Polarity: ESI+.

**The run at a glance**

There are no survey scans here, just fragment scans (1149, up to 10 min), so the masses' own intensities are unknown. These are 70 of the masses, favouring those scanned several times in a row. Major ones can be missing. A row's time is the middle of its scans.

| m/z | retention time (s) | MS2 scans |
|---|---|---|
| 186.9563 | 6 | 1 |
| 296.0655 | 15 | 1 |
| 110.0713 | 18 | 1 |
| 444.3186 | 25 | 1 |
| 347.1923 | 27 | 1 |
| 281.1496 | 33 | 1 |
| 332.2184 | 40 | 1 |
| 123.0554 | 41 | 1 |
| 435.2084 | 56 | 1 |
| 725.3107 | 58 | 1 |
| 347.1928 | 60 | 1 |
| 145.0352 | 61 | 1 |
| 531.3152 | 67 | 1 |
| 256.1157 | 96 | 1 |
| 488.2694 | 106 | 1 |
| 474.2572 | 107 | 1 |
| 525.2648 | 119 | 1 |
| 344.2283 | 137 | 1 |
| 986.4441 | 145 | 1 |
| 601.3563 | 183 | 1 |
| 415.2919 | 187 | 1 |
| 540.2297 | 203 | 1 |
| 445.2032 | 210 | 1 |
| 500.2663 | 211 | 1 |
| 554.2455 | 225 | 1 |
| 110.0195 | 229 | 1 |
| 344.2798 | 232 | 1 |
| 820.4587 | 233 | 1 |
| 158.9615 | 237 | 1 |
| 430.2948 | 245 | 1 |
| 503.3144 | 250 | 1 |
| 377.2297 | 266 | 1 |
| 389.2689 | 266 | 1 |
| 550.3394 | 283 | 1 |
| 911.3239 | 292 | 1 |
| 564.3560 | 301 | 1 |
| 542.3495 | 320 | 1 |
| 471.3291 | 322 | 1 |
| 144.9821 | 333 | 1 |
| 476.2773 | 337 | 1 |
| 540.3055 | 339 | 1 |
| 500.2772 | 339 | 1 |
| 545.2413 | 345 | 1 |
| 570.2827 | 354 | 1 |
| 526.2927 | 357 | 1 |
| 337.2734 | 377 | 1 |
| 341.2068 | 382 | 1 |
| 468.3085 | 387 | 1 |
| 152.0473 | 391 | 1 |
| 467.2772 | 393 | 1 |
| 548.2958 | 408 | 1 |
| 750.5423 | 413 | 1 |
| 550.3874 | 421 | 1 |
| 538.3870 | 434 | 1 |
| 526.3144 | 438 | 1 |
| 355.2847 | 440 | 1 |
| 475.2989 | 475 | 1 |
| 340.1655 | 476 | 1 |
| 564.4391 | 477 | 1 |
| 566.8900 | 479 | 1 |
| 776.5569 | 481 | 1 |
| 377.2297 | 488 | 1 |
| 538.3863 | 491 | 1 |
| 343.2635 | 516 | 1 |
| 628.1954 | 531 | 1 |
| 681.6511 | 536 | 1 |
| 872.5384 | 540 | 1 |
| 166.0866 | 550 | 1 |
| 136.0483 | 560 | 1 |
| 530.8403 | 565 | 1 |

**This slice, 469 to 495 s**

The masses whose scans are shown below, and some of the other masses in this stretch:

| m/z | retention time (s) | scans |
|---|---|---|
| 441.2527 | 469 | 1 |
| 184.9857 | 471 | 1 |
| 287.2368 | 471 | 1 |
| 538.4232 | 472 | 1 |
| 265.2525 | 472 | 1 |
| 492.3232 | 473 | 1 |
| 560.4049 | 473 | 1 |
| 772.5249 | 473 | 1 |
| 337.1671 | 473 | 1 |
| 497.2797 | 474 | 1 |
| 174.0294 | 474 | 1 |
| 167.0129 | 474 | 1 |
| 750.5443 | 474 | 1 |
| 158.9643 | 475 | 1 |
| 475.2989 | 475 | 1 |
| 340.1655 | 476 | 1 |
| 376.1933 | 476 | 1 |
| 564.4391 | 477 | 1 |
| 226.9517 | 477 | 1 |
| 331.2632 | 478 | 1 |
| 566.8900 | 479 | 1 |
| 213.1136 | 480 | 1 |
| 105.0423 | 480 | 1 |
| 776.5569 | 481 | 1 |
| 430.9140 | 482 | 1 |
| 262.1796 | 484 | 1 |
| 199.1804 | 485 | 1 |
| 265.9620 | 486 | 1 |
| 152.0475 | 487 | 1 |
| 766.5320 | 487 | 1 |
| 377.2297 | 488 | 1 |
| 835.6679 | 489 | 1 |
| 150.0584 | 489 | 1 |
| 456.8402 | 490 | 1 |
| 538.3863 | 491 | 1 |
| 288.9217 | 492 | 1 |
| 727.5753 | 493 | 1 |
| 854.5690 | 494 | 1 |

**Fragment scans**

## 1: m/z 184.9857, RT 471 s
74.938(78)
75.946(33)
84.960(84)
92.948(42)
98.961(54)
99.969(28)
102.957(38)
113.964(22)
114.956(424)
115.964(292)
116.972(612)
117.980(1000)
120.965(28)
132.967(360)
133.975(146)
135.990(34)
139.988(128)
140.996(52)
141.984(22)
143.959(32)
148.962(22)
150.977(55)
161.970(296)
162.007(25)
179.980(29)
Reads as inorganic or metal-containing ion. Estimated probability 0.80.

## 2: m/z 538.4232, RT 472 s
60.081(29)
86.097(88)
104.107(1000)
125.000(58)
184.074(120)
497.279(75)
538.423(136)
C28H61NO6P+; most likely C28H60NO6P as [M+H]+. No structure assigned. Estimated probability 0.87.
Fragment ions: m/z 86.097 C5H12N+; m/z 104.107 C5H14NO+; m/z 125.000 C2H6O4P+; m/z 184.074 C5H15NO4P+; m/z 538.423 precursor

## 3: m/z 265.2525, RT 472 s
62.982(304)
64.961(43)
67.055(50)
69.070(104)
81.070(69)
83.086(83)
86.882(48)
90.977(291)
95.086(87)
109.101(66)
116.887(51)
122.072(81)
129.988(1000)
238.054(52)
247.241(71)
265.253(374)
Ion formula C18H33O+; adduct and structure open. This scan alone may not settle the call. Much of the strong signal is not assigned to this ion.

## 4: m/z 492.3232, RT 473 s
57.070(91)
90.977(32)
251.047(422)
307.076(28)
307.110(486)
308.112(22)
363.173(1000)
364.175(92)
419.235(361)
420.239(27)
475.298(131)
[M+NH4]+ of C28H43O4P; best candidate, uncertain: bis(2,4-ditert-butylphenyl) hydrogen phosphate, CC(C)(C)c1ccc(OP(=O)(O)Oc2ccc(C(C)(C)C)cc2C(C)(C)C)c(C(C)(C)C)c1. Estimated probability 0.64.
Possible structures for C28H43O4P [M+NH4]+ (probability): bis(2,4-ditert-butylphenyl) hydrogen phosphate, CC(C)(C)c1ccc(OP(=O)(O)Oc2ccc(C(C)(C)C)cc2C(C)(C)C)c(C(C)(C)C)c1, p=0.64; bis(2,6-ditert-butylphenyl) hydrogen phosphate, CC(C)(C)c1cccc(C(C)(C)C)c1OP(=O)(O)Oc1c(C(C)(C)C)cccc1C(C)(C)C, p=0.04; bis(3,5-ditert-butylphenyl) hydrogen phosphate, CC(C)(C)c1cc(OP(=O)(O)Oc2cc(C(C)(C)C)cc(C(C)(C)C)c2)cc(C(C)(C)C)c1, p=0.03; other, p=0.29
Fragment ions: m/z 57.070 C4H9+; m/z 251.047 C12H12O4P+; m/z 307.110 C16H20O4P+ (loss of C12H27N); m/z 363.173 C20H28O4P+ (loss of C8H19N); m/z 419.235 C24H36O4P+ (loss of C4H11N); m/z 475.298 C28H44O4P+ (loss of NH3)

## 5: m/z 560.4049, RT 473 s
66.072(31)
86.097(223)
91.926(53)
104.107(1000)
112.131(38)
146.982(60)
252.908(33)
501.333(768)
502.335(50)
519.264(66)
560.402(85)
Comes out with scan 2, and together they fit one molecule, C28H60NO6P, as [M+H]+ there and [M+Na]+ here. Likely the lipid LPC O-20:0 (C28H60NO6P, [M+Na]+). Estimated probability 0.78.
Fragment ions: m/z 86.097 C5H12N+; m/z 104.107 C5H14NO+; m/z 146.982 C2H5NaO4P+; m/z 501.333 C25H51NaO6P+ (loss of C3H9N); m/z 560.402 precursor

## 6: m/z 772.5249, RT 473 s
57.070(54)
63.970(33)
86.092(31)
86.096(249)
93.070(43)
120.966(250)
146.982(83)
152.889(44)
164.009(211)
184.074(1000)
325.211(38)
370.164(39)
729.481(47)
Ion formula C43H76NNaO7P+; adduct and structure open. Estimated probability 0.97. Likely class: Glycerophospholipids. Another ion of the same compound would help confirm this.
Fragment ions: m/z 57.070 C4H9+; m/z 86.096 C5H12N+; m/z 93.070 C7H9+; m/z 146.982 C2H5NaO4P+; m/z 164.009 C2H8NNaO4P+; m/z 729.481 C41H71NaO7P+ (loss of C2H5N)

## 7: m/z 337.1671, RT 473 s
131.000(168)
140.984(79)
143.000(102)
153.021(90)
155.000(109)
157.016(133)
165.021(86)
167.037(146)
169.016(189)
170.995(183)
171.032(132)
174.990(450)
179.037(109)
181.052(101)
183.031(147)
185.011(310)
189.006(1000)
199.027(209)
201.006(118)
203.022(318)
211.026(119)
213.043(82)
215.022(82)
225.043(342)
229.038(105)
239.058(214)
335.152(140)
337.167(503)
Reads as metal adduct ion. Estimated probability 0.88.

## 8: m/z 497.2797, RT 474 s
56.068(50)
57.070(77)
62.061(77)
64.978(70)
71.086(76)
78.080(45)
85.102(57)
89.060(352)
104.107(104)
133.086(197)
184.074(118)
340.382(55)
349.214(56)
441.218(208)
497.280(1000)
Comes out with scan 4, and the two masses fit one molecule, C28H43O4P, as [M+NH4]+ there and [M+Na]+ here. From this scan alone: Neutral losses: C4H8 to 441.218. By mass alone: 104.107 C5H14NO+, 89.060 C4H9O2+, 85.102 C6H13+, 71.086 C5H11+, 62.061 C2H8NO+, 57.070 C4H9+. Tentative formulas, best first: C24H41N4O5S+ 0.09.

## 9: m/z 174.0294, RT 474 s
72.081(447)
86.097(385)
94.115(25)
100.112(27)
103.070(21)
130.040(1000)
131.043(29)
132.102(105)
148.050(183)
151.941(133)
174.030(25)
Neutral losses: CO2 to 130.040. By mass alone: 130.040 C7H4N3+.

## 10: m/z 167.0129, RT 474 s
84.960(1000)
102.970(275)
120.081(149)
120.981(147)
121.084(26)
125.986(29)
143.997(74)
Reads as calcium adduct ion (CaC5H7N2O2+). Estimated probability 0.86.

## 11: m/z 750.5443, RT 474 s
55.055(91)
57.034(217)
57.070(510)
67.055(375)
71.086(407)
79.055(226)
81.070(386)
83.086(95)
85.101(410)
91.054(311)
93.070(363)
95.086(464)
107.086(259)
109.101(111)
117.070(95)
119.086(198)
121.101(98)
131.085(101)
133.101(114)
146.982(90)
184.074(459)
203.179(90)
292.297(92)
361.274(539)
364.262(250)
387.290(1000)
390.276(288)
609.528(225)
Ion formula C43H77NO7P+; adduct and structure open. Estimated probability 0.99. Likely class: Glycerophospholipids.
Fragment ions: m/z 55.055 C4H7+; m/z 57.034 C3H5O+; m/z 57.070 C4H9+; m/z 67.055 C5H7+; m/z 71.086 C5H11+; m/z 79.055 C6H7+; m/z 81.070 C6H9+; m/z 83.086 C6H11+; m/z 85.101 C6H13+; m/z 91.054 C7H7+; m/z 93.070 C7H9+; m/z 95.086 C7H11+; m/z 107.086 C8H11+; m/z 109.101 C8H13+; m/z 117.070 C9H9+; m/z 119.086 C9H11+; m/z 121.101 C9H13+; m/z 131.085 C10H11+; m/z 133.101 C10H13+; m/z 184.074 C5H15NO4P+; m/z 203.179 C15H23+; m/z 361.274 C23H37O3+; m/z 387.290 C25H39O3+; m/z 390.276 C20H41NO4P+

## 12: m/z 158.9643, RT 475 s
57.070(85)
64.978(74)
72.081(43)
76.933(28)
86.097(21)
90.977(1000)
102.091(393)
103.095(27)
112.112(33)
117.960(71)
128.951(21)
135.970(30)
Reads as salt cluster ion. This scan alone may not settle the call. Estimated probability 0.78.

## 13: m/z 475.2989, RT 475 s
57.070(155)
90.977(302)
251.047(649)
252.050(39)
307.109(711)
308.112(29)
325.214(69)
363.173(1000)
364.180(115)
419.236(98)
[M+H]+ of C28H43O4P; best candidate, uncertain: bis(2,4-ditert-butylphenyl) hydrogen phosphate, CC(C)(C)c1ccc(OP(=O)(O)Oc2ccc(C(C)(C)C)cc2C(C)(C)C)c(C(C)(C)C)c1. Estimated probability 0.57. Likely class: Organic phosphoric acids and derivatives.
Possible structures for C28H43O4P [M+H]+ (probability): bis(2,4-ditert-butylphenyl) hydrogen phosphate, CC(C)(C)c1ccc(OP(=O)(O)Oc2ccc(C(C)(C)C)cc2C(C)(C)C)c(C(C)(C)C)c1, p=0.57; other, p=0.43
Fragment ions: m/z 57.070 C4H9+; m/z 251.047 C12H12O4P+; m/z 307.109 C16H20O4P+ (loss of C12H24); m/z 363.173 C20H28O4P+ (loss of C8H16); m/z 364.180 C20H29O4P+•; m/z 419.236 C24H36O4P+ (loss of C4H8)

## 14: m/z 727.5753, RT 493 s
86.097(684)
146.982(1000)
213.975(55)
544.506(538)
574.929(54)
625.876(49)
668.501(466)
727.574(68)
C39H81N2NaO6P+; most likely C39H81N2O6P as [M+Na]+. No structure assigned. Estimated probability 0.90.
Fragment ions: m/z 86.097 C5H12N+; m/z 146.982 C2H5NaO4P+; m/z 544.506 C34H67NNaO2+ (loss of C5H14NO4P); m/z 668.501 C36H72NNaO6P+ (loss of C3H9N); m/z 727.574 precursor

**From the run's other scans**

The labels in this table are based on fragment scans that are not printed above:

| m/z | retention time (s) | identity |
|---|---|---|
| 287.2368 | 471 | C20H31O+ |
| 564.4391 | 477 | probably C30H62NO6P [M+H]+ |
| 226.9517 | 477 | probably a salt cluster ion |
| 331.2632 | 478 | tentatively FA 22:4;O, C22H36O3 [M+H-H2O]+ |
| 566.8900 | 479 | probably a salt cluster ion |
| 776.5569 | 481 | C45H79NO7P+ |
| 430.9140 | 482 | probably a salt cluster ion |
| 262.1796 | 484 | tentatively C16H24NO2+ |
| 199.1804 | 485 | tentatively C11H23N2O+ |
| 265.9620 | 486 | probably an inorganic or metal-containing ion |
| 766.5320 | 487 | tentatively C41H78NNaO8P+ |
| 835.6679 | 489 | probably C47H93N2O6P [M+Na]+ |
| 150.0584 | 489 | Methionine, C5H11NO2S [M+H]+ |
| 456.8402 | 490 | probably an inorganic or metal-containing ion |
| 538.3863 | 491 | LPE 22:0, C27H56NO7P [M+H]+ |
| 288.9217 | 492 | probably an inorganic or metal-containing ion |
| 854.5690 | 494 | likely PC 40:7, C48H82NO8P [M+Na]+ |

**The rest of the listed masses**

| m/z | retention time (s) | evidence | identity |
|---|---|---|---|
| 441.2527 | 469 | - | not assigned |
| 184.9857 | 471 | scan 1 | probably an inorganic or metal-containing ion |
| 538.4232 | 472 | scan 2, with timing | probably [M+H]+ of the molecule that gives 560.4049 (likely LPC O-20:0) |
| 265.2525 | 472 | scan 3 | probably C18H33O+ (the spectrum may be mixed) |
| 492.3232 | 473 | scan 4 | tentatively bis(2,4-ditert-butylphenyl) hydrogen phosphate, C28H43O4P [M+NH4]+, usually a lab contaminant |
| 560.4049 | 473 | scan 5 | likely LPC O-20:0, C28H60NO6P [M+Na]+ |
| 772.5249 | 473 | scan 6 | probably C43H76NNaO7P+ |
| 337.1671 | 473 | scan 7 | probably a metal adduct ion |
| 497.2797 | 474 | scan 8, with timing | probably [M+Na]+ of the molecule that gives 475.2989 (C28H43O4P), usually a lab contaminant |
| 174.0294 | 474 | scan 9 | not assigned |
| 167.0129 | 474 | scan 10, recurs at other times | probably a calcium adduct ion (perhaps background, or a peak's tail) |
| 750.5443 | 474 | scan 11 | C43H77NO7P+ |
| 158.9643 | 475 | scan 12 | probably a salt cluster ion |
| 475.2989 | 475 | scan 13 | tentatively bis(2,4-ditert-butylphenyl) hydrogen phosphate, C28H43O4P [M+H]+, usually a lab contaminant |
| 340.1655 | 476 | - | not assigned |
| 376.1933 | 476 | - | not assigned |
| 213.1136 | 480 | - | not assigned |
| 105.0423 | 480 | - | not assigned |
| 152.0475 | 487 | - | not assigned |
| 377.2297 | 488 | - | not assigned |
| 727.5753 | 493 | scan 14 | probably C39H81N2O6P [M+Na]+ |

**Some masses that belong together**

- At 473 s, 2 masses probably come from one molecule, likely LPC O-20:0 (C28H60NO6P): 560.4049 [M+Na]+ and 538.4232 [M+H]+.
- At 475 s, 2 masses probably come from one molecule, tentatively bis(2,4-ditert-butylphenyl) hydrogen phosphate (C28H43O4P), usually a lab contaminant: 475.2989 [M+H]+ and 497.2797 [M+Na]+.